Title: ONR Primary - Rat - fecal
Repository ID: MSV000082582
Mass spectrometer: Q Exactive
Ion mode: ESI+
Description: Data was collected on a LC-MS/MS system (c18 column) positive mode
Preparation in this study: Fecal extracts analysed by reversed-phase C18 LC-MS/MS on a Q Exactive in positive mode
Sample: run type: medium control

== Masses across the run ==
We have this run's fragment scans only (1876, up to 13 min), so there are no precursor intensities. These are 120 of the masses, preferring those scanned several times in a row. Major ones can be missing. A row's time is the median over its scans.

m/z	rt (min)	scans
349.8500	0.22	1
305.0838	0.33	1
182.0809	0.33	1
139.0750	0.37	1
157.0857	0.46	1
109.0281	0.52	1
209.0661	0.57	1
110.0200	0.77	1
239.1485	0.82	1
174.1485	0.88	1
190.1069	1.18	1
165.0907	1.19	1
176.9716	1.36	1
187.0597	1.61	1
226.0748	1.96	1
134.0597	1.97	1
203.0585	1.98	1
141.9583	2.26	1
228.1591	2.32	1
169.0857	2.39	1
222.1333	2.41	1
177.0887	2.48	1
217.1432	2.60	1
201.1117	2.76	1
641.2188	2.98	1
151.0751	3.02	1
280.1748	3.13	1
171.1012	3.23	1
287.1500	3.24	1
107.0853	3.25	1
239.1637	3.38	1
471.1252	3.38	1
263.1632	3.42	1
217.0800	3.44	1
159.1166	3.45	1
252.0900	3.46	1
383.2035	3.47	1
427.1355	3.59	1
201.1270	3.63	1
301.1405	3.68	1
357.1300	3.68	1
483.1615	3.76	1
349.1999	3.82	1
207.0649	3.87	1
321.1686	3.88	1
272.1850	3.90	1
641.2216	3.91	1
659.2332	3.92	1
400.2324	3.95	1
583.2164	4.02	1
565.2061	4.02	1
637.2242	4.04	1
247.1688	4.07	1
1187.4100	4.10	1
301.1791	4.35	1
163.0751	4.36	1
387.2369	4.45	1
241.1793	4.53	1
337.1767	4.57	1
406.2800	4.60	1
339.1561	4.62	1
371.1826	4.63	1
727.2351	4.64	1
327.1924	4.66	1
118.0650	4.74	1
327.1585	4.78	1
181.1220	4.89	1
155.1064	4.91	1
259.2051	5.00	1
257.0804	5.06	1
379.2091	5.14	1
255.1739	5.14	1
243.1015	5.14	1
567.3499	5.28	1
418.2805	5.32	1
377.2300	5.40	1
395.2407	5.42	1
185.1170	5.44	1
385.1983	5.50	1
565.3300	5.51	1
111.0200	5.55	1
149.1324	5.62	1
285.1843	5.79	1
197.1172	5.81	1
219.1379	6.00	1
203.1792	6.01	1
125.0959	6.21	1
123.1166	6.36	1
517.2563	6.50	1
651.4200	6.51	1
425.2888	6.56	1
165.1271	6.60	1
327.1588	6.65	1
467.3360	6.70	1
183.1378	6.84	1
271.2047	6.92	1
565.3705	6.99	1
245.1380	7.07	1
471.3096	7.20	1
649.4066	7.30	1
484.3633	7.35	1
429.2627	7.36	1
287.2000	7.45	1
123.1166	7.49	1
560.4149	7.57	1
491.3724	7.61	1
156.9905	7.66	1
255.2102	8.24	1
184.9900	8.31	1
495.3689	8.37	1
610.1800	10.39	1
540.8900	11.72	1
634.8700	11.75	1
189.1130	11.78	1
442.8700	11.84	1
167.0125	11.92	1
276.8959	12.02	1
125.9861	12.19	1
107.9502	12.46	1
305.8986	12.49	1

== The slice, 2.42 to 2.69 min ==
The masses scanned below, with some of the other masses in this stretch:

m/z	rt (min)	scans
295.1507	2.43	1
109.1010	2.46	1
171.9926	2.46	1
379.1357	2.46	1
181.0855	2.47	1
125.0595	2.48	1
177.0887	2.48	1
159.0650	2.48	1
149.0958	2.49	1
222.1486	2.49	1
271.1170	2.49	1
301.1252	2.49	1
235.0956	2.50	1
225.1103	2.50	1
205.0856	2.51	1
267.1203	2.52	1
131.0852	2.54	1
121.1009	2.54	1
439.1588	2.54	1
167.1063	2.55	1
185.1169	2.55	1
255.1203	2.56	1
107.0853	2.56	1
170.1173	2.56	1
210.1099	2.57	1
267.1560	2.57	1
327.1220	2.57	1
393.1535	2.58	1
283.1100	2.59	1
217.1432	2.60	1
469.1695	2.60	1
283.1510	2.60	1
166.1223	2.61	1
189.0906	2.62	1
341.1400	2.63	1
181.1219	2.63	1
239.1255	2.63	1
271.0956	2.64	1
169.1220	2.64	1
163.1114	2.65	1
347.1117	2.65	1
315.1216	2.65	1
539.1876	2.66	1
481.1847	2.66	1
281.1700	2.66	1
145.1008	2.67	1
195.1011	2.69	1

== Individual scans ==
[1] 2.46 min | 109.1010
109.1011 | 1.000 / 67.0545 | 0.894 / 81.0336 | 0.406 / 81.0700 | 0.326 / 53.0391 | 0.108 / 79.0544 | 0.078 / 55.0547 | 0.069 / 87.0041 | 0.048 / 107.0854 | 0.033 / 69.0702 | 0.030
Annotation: Composition C8H13+; not identified further.
Peaks:
  m/z 53.0391 C4H5+ (C4H8 lost)
  m/z 55.0547 C4H7+ (C4H6 lost)
  m/z 67.0545 C5H7+ (C3H6 lost)
  m/z 79.0544 C6H7+ (C2H6 lost)
  m/z 81.0700 C6H9+ (C2H4 lost)
  m/z 109.1011 C8H13+ (precursor)

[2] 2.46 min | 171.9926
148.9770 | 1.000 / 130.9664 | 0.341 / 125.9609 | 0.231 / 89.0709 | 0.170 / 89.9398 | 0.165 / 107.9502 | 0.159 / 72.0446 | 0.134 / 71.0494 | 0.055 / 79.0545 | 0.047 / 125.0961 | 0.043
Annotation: Reads as inorganic or metal-containing ion.

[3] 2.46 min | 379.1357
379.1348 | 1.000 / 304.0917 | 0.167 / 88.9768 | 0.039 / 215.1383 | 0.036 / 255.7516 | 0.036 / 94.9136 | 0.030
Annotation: Tentative composition C17H24NaO8+. A better scan would help confirm this.
Peaks:
  m/z 304.0917 C14H17NaO6+•
  m/z 379.1348 C17H24NaO8+ (precursor)

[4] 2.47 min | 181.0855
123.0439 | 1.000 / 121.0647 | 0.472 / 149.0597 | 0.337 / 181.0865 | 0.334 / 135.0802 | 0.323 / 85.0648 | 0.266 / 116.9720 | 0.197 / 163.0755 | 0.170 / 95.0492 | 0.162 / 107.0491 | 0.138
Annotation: Likely formula C10H12O3 ([M+H]+, ion C10H13O3+).
Peaks:
  m/z 85.0648 C5H9O+ (C5H4O2 lost)
  m/z 95.0492 C6H7O+ (C4H6O2 lost)
  m/z 107.0491 C7H7O+ (C3H6O2 lost)
  m/z 121.0647 C8H9O+ (C2H4O2 lost)
  m/z 123.0439 C7H7O2+ (C3H6O lost)
  m/z 135.0802 C9H11O+ (CH2O2 lost)
  m/z 149.0597 C9H9O2+ (CH4O lost)
  m/z 163.0755 C10H11O2+ (H2O lost)
  m/z 181.0865 C10H13O3+ (precursor)

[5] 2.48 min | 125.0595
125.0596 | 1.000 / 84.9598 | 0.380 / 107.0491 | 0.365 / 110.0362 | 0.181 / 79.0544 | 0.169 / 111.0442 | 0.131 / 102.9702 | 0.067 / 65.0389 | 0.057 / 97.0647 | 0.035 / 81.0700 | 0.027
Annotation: Composition C7H9O2+; not identified further. Class: Phenols.
Possible structures for C7H8O2 [M+H]+ (probability):
  Guaiacol, COc1ccccc1O 32%
  4-Methylcatechol, Cc1ccc(O)c(O)c1 5%
  Methylhydroquinone, Cc1cc(O)ccc1O 4%
  4-Methoxyphenol, COc1ccc(O)cc1 4%
  3-methylcatechol, Cc1cccc(O)c1O 3%
  other 52%
Peaks:
  m/z 65.0389 C5H5+ (C2H4O2 lost)
  m/z 79.0544 C6H7+ (CH2O2 lost)
  m/z 81.0700 C6H9+ (CO2 lost)
  m/z 97.0647 C6H9O+ (CO lost)
  m/z 107.0491 C7H7O+ (H2O lost)
  m/z 110.0362 C6H6O2+•
  m/z 111.0442 C6H7O2+ (CH2 lost)
  m/z 125.0596 C7H9O2+ (precursor)

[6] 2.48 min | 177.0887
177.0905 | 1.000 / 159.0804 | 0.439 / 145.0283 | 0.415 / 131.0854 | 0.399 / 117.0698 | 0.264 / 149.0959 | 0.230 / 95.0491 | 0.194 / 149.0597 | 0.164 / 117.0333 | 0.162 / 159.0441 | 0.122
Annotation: Low-mass fragments fit 95.0491 C6H7O+.

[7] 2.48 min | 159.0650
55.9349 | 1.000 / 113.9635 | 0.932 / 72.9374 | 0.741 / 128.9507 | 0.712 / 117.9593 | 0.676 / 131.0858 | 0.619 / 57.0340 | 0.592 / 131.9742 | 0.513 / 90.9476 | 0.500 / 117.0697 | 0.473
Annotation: Tentative composition C7H11O4+. A better scan would help confirm this. Much of the strong signal is not assigned to this ion.

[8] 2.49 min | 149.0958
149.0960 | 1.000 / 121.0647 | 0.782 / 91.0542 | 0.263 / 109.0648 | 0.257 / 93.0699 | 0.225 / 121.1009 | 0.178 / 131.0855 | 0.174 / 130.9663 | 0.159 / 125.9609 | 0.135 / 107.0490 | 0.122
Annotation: Composition C10H13O+; not identified further.
Peaks:
  m/z 91.0542 C7H7+ (C3H6O lost)
  m/z 93.0699 C7H9+ (C3H4O lost)
  m/z 107.0490 C7H7O+ (C3H6 lost)
  m/z 109.0648 C7H9O+ (C3H4 lost)
  m/z 121.0647 C8H9O+ (C2H4 lost)
  m/z 121.1009 C9H13+ (CO lost)
  m/z 131.0855 C10H11+ (H2O lost)
  m/z 149.0960 C10H13O+ (precursor)

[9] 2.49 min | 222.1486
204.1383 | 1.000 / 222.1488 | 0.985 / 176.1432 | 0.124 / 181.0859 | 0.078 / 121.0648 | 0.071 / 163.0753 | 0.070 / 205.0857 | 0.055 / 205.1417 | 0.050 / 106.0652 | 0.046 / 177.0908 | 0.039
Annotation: Composition C13H20NO2+; not identified further.
Peaks:
  m/z 106.0652 C7H8N+ (C6H12O2 lost)
  m/z 121.0648 C8H9O+ (C5H11NO lost)
  m/z 163.0753 C10H11O2+ (C3H9N lost)
  m/z 176.1432 C12H18N+ (CH2O2 lost)
  m/z 204.1383 C13H18NO+ (H2O lost)
  m/z 222.1488 C13H20NO2+ (precursor)

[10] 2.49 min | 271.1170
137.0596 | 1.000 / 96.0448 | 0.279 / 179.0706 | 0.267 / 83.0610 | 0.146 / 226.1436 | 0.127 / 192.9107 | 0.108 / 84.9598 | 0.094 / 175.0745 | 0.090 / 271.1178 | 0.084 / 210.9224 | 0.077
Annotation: Tentative composition C13H19O6+.
Possible structures for C13H18O6 [M+H]+ (probability):
  COC(=O)CC1(C(=O)OC)C=C(OC)CC(OC)=C1 5%
  COc1cc(CCC(=O)OCC(O)CO)ccc1O (in silico) 5%
  COC(=O)CC1C(O)=C(O)C=CC1(C)CC(=O)OC 4%
  other 86%
Peaks:
  m/z 137.0596 C8H9O2+ (C5H10O4 lost)
  m/z 175.0745 C11H11O2+
  m/z 179.0706 C10H11O3+ (C3H8O3 lost)
  m/z 271.1178 C13H19O6+ (precursor)

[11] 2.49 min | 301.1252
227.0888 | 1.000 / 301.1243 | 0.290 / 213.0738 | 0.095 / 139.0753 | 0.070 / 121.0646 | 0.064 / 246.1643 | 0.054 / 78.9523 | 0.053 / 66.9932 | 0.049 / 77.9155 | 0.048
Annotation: Tentative composition C12H22NaO7+.
Peaks:
  m/z 121.0646 C8H9O+
  m/z 139.0753 C8H11O2+
  m/z 213.0738 C8H14NaO5+ (C4H8O2 lost)
  m/z 227.0888 C9H16NaO5+ (C3H6O2 lost)
  m/z 301.1243 C12H22NaO7+ (precursor)

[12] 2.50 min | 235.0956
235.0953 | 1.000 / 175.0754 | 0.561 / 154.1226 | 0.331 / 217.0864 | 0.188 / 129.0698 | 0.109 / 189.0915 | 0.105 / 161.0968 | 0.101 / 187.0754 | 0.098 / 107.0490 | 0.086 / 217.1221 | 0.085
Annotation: Composition C13H15O4+; not identified further.
Peaks:
  m/z 107.0490 C7H7O+ (C6H8O3 lost)
  m/z 129.0698 C10H9+ (C3H6O4 lost)
  m/z 161.0968 C11H13O+ (C2H2O3 lost)
  m/z 175.0754 C11H11O2+ (C2H4O2 lost)
  m/z 187.0754 C12H11O2+ (CH4O2 lost)
  m/z 189.0915 C12H13O2+ (CH2O2 lost)
  m/z 217.0864 C13H13O3+ (H2O lost)
  m/z 235.0953 C13H15O4+ (precursor)

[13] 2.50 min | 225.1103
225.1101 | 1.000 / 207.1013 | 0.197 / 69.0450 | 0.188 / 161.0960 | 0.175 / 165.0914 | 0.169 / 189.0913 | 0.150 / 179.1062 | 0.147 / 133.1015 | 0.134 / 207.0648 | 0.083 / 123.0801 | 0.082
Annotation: Losses from the precursor: CH2O2 to 179.1062. Low-mass fragments fit 123.0801 C8H11O+, 69.0450 C3H5N2+.

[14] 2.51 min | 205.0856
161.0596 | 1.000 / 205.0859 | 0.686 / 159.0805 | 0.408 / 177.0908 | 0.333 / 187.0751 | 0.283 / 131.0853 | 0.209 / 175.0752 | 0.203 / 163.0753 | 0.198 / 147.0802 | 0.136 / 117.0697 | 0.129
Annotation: Composition C12H13O3+; not identified further.
Peaks:
  m/z 117.0697 C9H9+ (C3H4O3 lost)
  m/z 131.0853 C10H11+ (C2H2O3 lost)
  m/z 147.0802 C10H11O+ (C2H2O2 lost)
  m/z 159.0805 C11H11O+ (CH2O2 lost)
  m/z 161.0596 C10H9O2+ (C2H4O lost)
  m/z 163.0753 C10H11O2+ (C2H2O lost)
  m/z 175.0752 C11H11O2+ (CH2O lost)
  m/z 177.0908 C11H13O2+ (CO lost)
  m/z 187.0751 C12H11O2+ (H2O lost)
  m/z 205.0859 C12H13O3+ (precursor)

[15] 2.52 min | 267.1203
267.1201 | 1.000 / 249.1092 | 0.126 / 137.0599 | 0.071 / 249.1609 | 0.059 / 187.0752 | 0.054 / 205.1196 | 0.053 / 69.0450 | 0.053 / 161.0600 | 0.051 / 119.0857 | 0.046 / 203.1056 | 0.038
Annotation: Losses from the precursor: H2O to 249.1092, CH2O2 + H2O to 203.1056. Low-mass fragments fit 69.0450 C3H5N2+.

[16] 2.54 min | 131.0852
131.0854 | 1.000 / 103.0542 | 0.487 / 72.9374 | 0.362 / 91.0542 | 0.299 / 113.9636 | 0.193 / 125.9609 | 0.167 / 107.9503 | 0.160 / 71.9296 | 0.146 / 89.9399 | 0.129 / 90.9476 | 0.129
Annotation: Composition C10H11+; not identified further.

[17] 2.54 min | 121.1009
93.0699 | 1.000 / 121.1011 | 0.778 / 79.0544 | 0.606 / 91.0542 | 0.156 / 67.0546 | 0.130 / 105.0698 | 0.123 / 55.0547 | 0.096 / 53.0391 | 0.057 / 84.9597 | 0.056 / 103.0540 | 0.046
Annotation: Composition C9H13+; not identified further.
Peaks:
  m/z 53.0391 C4H5+ (C5H8 lost)
  m/z 55.0547 C4H7+ (C5H6 lost)
  m/z 67.0546 C5H7+ (C4H6 lost)
  m/z 79.0544 C6H7+ (C3H6 lost)
  m/z 91.0542 C7H7+ (C2H6 lost)
  m/z 93.0699 C7H9+ (C2H4 lost)
  m/z 105.0698 C8H9+ (CH4 lost)
  m/z 121.1011 C9H13+ (precursor)

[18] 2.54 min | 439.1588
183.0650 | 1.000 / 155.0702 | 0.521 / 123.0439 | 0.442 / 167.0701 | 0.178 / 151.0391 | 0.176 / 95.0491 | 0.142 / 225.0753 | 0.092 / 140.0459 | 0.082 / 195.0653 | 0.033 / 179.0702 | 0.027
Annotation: Composition C21H27O10+; not identified further.
Peaks:
  m/z 95.0491 C6H7O+
  m/z 123.0439 C7H7O2+
  m/z 151.0391 C8H7O3+
  m/z 155.0702 C8H11O3+
  m/z 167.0701 C9H11O3+
  m/z 183.0650 C9H11O4+
  m/z 225.0753 C11H13O5+

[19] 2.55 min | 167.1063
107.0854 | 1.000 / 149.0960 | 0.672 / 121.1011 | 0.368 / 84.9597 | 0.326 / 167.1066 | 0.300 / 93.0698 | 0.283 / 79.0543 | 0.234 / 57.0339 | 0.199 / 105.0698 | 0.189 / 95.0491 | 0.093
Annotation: Composition C10H15O2+; not identified further.
Peaks:
  m/z 57.0339 C3H5O+ (C7H10O lost)
  m/z 79.0543 C6H7+ (C4H8O2 lost)
  m/z 93.0698 C7H9+ (C3H6O2 lost)
  m/z 95.0491 C6H7O+ (C4H8O lost)
  m/z 105.0698 C8H9+ (C2H6O2 lost)
  m/z 107.0854 C8H11+ (C2H4O2 lost)
  m/z 121.1011 C9H13+ (CH2O2 lost)
  m/z 149.0960 C10H13O+ (H2O lost)
  m/z 167.1066 C10H15O2+ (precursor)

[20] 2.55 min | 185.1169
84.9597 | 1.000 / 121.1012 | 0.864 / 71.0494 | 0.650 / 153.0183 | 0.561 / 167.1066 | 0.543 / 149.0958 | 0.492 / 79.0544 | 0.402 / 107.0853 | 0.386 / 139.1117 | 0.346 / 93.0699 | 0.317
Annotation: Likely formula C10H16O3 ([M+H]+, ion C10H17O3+).
Peaks:
  m/z 71.0494 C4H7O+ (C6H10O2 lost)
  m/z 79.0544 C6H7+ (C4H10O3 lost)
  m/z 93.0699 C7H9+ (C3H8O3 lost)
  m/z 107.0853 C8H11+ (C2H6O3 lost)
  m/z 121.1012 C9H13+ (CH2O2 + H2O lost)
  m/z 139.1117 C9H15O+ (CH2O2 lost)
  m/z 149.0958 C10H13O+ (2 H2O lost)
  m/z 167.1066 C10H15O2+ (H2O lost)

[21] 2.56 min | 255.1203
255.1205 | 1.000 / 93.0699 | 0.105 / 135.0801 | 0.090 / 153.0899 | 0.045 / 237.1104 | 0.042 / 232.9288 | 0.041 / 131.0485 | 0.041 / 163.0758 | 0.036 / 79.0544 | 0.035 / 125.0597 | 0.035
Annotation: Tentative composition C11H20NaO5+. This spectrum alone may not be enough to confirm it.
Peaks:
  m/z 79.0544 C6H7+
  m/z 93.0699 C7H9+
  m/z 125.0597 C7H9O2+
  m/z 131.0485 C9H7O+
  m/z 135.0801 C9H11O+
  m/z 163.0758 C10H11O2+
  m/z 237.1104 C11H18NaO4+ (H2O lost)
  m/z 255.1205 C11H20NaO5+ (precursor)

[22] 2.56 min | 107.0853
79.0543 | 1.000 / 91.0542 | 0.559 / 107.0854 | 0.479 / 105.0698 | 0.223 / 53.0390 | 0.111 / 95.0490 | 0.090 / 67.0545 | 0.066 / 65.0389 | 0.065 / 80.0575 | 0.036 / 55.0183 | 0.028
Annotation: Composition C8H11+; not identified further.
Peaks:
  m/z 53.0390 C4H5+ (C4H6 lost)
  m/z 65.0389 C5H5+ (C3H6 lost)
  m/z 67.0545 C5H7+ (C3H4 lost)
  m/z 79.0543 C6H7+ (C2H4 lost)
  m/z 91.0542 C7H7+ (CH4 lost)
  m/z 107.0854 C8H11+ (precursor)

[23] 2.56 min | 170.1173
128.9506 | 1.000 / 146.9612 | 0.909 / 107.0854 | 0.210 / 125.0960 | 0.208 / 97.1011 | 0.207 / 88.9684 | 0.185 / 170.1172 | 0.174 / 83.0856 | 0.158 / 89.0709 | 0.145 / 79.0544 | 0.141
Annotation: Composition C9H16NO2+; not identified further. Much of the strong signal is not assigned to this ion.

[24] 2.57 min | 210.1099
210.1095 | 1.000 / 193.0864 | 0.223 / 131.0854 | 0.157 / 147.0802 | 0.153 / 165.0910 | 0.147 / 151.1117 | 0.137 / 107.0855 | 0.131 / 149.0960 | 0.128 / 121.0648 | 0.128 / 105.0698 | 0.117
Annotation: Composition C9H17NNaO3+; not identified further. This ion alone may not settle the call.

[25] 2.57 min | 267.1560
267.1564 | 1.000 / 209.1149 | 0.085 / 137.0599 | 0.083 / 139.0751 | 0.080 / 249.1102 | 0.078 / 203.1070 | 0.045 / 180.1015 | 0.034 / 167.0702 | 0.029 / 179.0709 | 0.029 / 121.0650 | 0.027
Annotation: Unknown.

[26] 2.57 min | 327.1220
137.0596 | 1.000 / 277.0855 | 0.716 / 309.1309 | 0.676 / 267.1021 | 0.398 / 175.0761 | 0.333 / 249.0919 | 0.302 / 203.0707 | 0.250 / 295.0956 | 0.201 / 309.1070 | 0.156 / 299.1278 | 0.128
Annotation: Composition C19H19O5+; not identified further.
Possible structures for C19H18O5 [M+H]+ (probability):
  COc1cc(C2Cc3cc(C=CC=O)cc(OC)c3O2)ccc1O 23%
  COc1cc(C=Cc2cc(O)c(OC)cc2C=CC=O)ccc1O (in silico) 4%
  COc1cc(-c2cc(C)c(-c3ccc(O)c(OC)c3)o2)ccc1O 3%
  other 70%
Peaks:
  m/z 137.0596 C8H9O2+ (C11H10O3 lost)
  m/z 175.0761 C11H11O2+ (C8H8O3 lost)
  m/z 203.0707 C12H11O3+ (C7H8O2 lost)
  m/z 249.0919 C17H13O2+ (C2H6O3 lost)
  m/z 267.1021 C17H15O3+ (C2H4O2 lost)
  m/z 277.0855 C18H13O3+
  m/z 295.0956 C18H15O4+ (CH4O lost)
  m/z 299.1278 C18H19O4+ (CO lost)

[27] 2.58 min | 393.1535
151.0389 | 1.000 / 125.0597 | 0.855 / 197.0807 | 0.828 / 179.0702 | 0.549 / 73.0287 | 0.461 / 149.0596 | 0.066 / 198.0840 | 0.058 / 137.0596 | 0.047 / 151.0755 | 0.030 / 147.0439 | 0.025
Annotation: Composition C20H25O8+; not identified further. Class: Organooxygen compounds.
Peaks:
  m/z 73.0287 C3H5O2+
  m/z 125.0597 C7H9O2+
  m/z 137.0596 C8H9O2+
  m/z 149.0596 C9H9O2+
  m/z 151.0389 C8H7O3+
  m/z 179.0702 C10H11O3+
  m/z 197.0807 C10H13O4+ (C10H12O4 lost)

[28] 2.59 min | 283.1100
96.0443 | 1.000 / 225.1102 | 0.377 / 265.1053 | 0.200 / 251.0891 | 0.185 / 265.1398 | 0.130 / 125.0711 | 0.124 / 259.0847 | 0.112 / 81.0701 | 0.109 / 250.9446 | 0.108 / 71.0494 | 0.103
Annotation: Low-mass fragments fit 125.0711 C6H9N2O+, 96.0443 C5H6NO+, 81.0701 C6H9+, 71.0494 C4H7O+.

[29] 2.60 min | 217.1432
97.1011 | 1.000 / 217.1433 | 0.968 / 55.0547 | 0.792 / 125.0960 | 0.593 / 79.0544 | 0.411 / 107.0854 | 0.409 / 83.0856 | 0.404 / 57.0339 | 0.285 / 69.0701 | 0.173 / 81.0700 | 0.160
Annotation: A weak lead: MG 8:0;O, C11H22O5, [M+H-H2O]+.
Peaks:
  m/z 55.0547 C4H7+ (C7H14O4 lost)
  m/z 57.0339 C3H5O+ (C8H16O3 lost)
  m/z 69.0701 C5H9+ (C6H12O4 lost)
  m/z 79.0544 C6H7+
  m/z 81.0700 C6H9+ (C5H12O4 lost)
  m/z 83.0856 C6H11+ (C5H10O4 lost)
  m/z 97.1011 C7H13+ (C4H8O4 lost)
  m/z 107.0854 C8H11+
  m/z 125.0960 C8H13O+ (C3H8O3 lost)
  m/z 217.1433 C11H21O4+ (precursor)

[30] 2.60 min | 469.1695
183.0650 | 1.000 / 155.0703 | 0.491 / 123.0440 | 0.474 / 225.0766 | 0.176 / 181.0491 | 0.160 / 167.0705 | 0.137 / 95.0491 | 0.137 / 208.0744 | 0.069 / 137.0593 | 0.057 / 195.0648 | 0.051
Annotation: Likely formula C22H28O11 ([M+H]+, ion C22H29O11+).
Possible structures for C22H28O11 [M+H]+ (probability):
  COc1cc(C(=O)C(CO)Oc2c(OC)cc(C(O)C(O)CO)cc2OC)cc(OC)c1O (in silico) 13%
  other 87%
Peaks:
  m/z 95.0491 C6H7O+
  m/z 123.0440 C7H7O2+
  m/z 137.0593 C8H9O2+
  m/z 155.0703 C8H11O3+
  m/z 167.0705 C9H11O3+
  m/z 181.0491 C9H9O4+
  m/z 183.0650 C9H11O4+
  m/z 195.0648 C10H11O4+
  m/z 225.0766 C11H13O5+

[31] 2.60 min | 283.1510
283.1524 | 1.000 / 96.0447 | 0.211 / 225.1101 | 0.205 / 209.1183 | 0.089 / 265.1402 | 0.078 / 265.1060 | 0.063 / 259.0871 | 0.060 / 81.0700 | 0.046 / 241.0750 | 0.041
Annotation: Losses from the precursor: H2O to 265.1402. Low-mass fragments fit 81.0700 C6H9+.

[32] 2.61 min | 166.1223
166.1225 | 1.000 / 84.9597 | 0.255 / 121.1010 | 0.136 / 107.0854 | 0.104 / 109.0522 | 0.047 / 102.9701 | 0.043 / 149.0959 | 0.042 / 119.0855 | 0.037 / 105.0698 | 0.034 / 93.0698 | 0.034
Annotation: Composition C10H16NO+; not identified further.
Peaks:
  m/z 93.0698 C7H9+ (C3H7NO lost)
  m/z 105.0698 C8H9+ (C2H7NO lost)
  m/z 107.0854 C8H11+ (C2H5NO lost)
  m/z 109.0522 C6H7NO+•
  m/z 119.0855 C9H11+ (CH5NO lost)
  m/z 121.1010 C9H13+ (CH3NO lost)
  m/z 149.0959 C10H13O+ (NH3 lost)
  m/z 166.1225 C10H16NO+ (precursor)

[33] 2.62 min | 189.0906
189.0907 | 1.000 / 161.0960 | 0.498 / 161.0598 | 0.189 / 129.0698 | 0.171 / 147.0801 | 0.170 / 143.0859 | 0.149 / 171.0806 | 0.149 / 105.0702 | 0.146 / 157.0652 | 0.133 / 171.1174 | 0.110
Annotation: Composition C12H13O2+; not identified further.
Peaks:
  m/z 105.0702 C8H9+ (C4H4O2 lost)
  m/z 129.0698 C10H9+ (C2H4O2 lost)
  m/z 143.0859 C11H11+ (CH2O2 lost)
  m/z 147.0801 C10H11O+ (C2H2O lost)
  m/z 157.0652 C11H9O+ (CH4O lost)
  m/z 161.0598 C10H9O2+ (C2H4 lost)
  m/z 161.0960 C11H13O+ (CO lost)
  m/z 171.0806 C12H11O+ (H2O lost)
  m/z 189.0907 C12H13O2+ (precursor)

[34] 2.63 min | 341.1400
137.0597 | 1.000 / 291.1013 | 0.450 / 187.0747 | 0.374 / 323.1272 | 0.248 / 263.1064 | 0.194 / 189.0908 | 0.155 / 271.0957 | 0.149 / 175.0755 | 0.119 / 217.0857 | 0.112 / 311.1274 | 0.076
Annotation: Low-mass fragments fit 137.0597 C8H9O2+.

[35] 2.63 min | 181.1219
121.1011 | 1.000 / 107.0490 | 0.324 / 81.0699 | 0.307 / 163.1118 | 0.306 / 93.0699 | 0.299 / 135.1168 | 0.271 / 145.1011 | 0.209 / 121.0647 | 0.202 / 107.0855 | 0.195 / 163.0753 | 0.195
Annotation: Likely formula C11H16O2 ([M+H]+, ion C11H17O2+).
Peaks:
  m/z 81.0699 C6H9+ (C5H8O2 lost)
  m/z 93.0699 C7H9+ (C4H8O2 lost)
  m/z 107.0490 C7H7O+ (C4H10O lost)
  m/z 107.0855 C8H11+ (C3H6O2 lost)
  m/z 121.0647 C8H9O+ (C3H8O lost)
  m/z 121.1011 C9H13+ (C2H4O2 lost)
  m/z 135.1168 C10H15+ (CH2O2 lost)
  m/z 145.1011 C11H13+ (2 H2O lost)
  m/z 163.1118 C11H15O+ (H2O lost)

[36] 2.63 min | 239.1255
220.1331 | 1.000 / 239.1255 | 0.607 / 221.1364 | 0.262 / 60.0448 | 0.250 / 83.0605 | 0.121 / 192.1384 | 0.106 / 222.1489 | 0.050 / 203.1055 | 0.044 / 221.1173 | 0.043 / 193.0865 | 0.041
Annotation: Tentative composition C11H20NaO4+. This ion alone may not settle the call.

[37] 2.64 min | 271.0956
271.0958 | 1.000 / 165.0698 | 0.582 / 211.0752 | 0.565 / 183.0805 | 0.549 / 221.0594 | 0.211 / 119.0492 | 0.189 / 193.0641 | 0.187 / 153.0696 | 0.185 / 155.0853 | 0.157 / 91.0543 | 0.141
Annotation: Tentatively COc1cc(C=Cc2ccc(O)c(C=O)c2)ccc1O or a related isomer (C16H14O4, [M+H]+). Class: Stilbenes.
Possible structures for C16H14O4 [M+H]+ (probability):
  COc1cc(C=Cc2ccc(O)c(C=O)c2)ccc1O 12%
  COc1cc(C=Cc2ccc(O)cc2)cc(C=O)c1O (in silico) 5%
  other 83%
Peaks:
  m/z 91.0543 C7H7+ (C9H8O4 lost)
  m/z 119.0492 C8H7O+ (C8H8O3 lost)
  m/z 153.0696 C12H9+ (C4H6O4 lost)
  m/z 155.0853 C12H11+ (C4H4O4 lost)
  m/z 165.0698 C13H9+ (C3H6O4 lost)
  m/z 183.0805 C13H11O+ (C3H4O3 lost)
  m/z 193.0641 C14H9O+ (C2H6O3 lost)
  m/z 211.0752 C14H11O2+ (C2H4O2 lost)
  m/z 221.0594 C15H9O2+
  m/z 271.0958 C16H15O4+ (precursor)

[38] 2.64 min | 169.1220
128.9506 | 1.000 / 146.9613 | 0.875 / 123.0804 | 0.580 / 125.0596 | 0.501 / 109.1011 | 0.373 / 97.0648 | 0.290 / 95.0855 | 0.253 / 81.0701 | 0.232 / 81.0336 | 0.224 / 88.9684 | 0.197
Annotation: Likely formula C10H16O2 ([M+H]+, ion C10H17O2+).
Peaks:
  m/z 81.0336 C5H5O+ (C5H12O lost)
  m/z 81.0701 C6H9+ (C4H8O2 lost)
  m/z 95.0855 C7H11+ (C3H6O2 lost)
  m/z 97.0648 C6H9O+ (C4H8O lost)
  m/z 109.1011 C8H13+ (C2H4O2 lost)
  m/z 123.0804 C8H11O+ (C2H6O lost)
  m/z 125.0596 C7H9O2+ (C3H8 lost)

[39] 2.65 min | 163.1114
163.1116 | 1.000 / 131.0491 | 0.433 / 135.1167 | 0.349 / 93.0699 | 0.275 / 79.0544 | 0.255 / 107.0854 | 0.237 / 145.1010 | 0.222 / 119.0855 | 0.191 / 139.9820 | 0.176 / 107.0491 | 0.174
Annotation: Comes out with scan 35, and together they fit one molecule, C11H16O2, as [M+H]+ there and [M+H-H2O]+ here. The ion is then C11H15O+.
Peaks:
  m/z 79.0544 C6H7+ (C5H8O lost)
  m/z 93.0699 C7H9+ (C4H6O lost)
  m/z 107.0491 C7H7O+ (C4H8 lost)
  m/z 107.0854 C8H11+ (C3H4O lost)
  m/z 119.0855 C9H11+ (C2H4O lost)
  m/z 135.1167 C10H15+ (CO lost)
  m/z 145.1010 C11H13+ (H2O lost)
  m/z 163.1116 C11H15O+ (precursor)

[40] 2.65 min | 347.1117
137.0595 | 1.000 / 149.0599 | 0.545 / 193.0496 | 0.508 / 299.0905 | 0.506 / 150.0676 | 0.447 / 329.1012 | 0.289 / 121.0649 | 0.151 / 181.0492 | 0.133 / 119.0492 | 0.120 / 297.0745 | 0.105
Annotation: Composition C18H19O7+; not identified further.
Possible structures (probability):
  guaiacylglycerol-beta-vanillic acid ether, COc1cc(C(O)C(CO)Oc2ccc(C(=O)O)cc2OC)ccc1O as [M+H-H2O]+ 27%
  COc1cc(C2Oc3cc(C=O)cc(OC)c3OC2CO)ccc1O as [M+H]+ 5%
  COc1cc(C2Oc3c(OC)cc(C(=O)O)cc3C2CO)ccc1O as [M+H]+ 5%
  other 63%
Peaks:
  m/z 119.0492 C8H7O+
  m/z 121.0649 C8H9O+
  m/z 137.0595 C8H9O2+
  m/z 149.0599 C9H9O2+ (C9H10O5 lost)
  m/z 150.0676 C9H10O2+•
  m/z 181.0492 C9H9O4+ (C9H10O3 lost)
  m/z 193.0496 C10H9O4+ (C8H10O3 lost)
  m/z 299.0905 C17H15O5+ (CH4O2 lost)
  m/z 329.1012 C18H17O6+ (H2O lost)

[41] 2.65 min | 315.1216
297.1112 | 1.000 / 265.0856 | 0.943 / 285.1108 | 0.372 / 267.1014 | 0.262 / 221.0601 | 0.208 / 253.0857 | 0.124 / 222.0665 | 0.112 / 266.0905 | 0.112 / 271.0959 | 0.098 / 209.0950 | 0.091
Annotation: Composition C18H19O5+; not identified further.
Peaks:
  m/z 209.0950 C15H13O+ (C3H6O4 lost)
  m/z 221.0601 C15H9O2+
  m/z 222.0665 C15H10O2+•
  m/z 253.0857 C16H13O3+ (C2H6O2 lost)
  m/z 265.0856 C17H13O3+
  m/z 267.1014 C17H15O3+ (CH4O2 lost)
  m/z 271.0959 C16H15O4+ (C2H4O lost)
  m/z 297.1112 C18H17O4+ (H2O lost)

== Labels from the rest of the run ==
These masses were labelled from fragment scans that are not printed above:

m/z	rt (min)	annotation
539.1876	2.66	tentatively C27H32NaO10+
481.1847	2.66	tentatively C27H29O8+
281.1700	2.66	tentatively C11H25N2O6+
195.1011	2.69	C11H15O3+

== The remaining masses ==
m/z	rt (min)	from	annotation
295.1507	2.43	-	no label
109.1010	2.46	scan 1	C8H13+
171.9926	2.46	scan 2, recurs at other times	probably an inorganic or metal-containing ion (perhaps background, or a peak's tail)
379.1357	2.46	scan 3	tentatively C17H24NaO8+
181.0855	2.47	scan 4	probably C10H12O3 [M+H]+
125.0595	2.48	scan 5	C7H9O2+
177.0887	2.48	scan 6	no label
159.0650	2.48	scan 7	tentatively C7H11O4+ (the spectrum may be mixed)
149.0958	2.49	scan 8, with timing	probably [M+H-2H2O]+ of the molecule that gives 185.1169 (C10H16O3)
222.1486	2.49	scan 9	C13H20NO2+
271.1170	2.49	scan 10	tentatively C13H19O6+
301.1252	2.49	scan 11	tentatively C12H22NaO7+
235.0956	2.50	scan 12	C13H15O4+
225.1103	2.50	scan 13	no label
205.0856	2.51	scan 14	C12H13O3+
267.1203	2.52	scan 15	no label
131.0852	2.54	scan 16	probably C10H11+
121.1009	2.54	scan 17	C9H13+
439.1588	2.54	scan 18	C21H27O10+
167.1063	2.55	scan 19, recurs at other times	C10H15O2+ (perhaps background, or a peak's tail)
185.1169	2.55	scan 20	probably C10H16O3 [M+H]+
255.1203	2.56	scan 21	tentatively C11H20NaO5+
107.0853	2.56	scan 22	C8H11+
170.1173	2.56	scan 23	probably C9H16NO2+ (the spectrum may be mixed)
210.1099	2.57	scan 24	probably C9H17NNaO3+
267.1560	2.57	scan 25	no label
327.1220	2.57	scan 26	C19H19O5+
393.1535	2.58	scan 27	C20H25O8+
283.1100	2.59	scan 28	no label
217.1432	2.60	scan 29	tentatively MG 8:0;O, C11H22O5 [M+H-H2O]+
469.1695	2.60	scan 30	probably C22H28O11 [M+H]+
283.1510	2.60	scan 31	no label
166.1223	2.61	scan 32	C10H16NO+
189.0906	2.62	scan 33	C12H13O2+
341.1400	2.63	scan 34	no label
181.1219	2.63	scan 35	probably C11H16O2 [M+H]+
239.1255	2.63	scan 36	tentatively C11H20NaO4+
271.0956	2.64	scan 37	tentatively COc1cc(C=Cc2ccc(O)c(C=O)c2)ccc1O or an isomer, C16H14O4 [M+H]+
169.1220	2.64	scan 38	probably C10H16O2 [M+H]+
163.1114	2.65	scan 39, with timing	probably [M+H-H2O]+ of the molecule that gives 181.1219 (C11H16O2)
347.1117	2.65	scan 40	C18H19O7+
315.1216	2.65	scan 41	C18H19O5+
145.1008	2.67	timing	probably [M+H-2H2O]+ of the molecule that gives 181.1219 (C11H16O2)

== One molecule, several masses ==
- At 2.55 min, 2 masses probably come from one molecule, C10H16O3: 185.1169 [M+H]+ and 149.0958 [M+H-2H2O]+.
- At 2.63 min, 3 masses probably come from one molecule, C11H16O2: 181.1219 [M+H]+, 163.1114 [M+H-H2O]+ and 145.1008 [M+H-2H2O]+.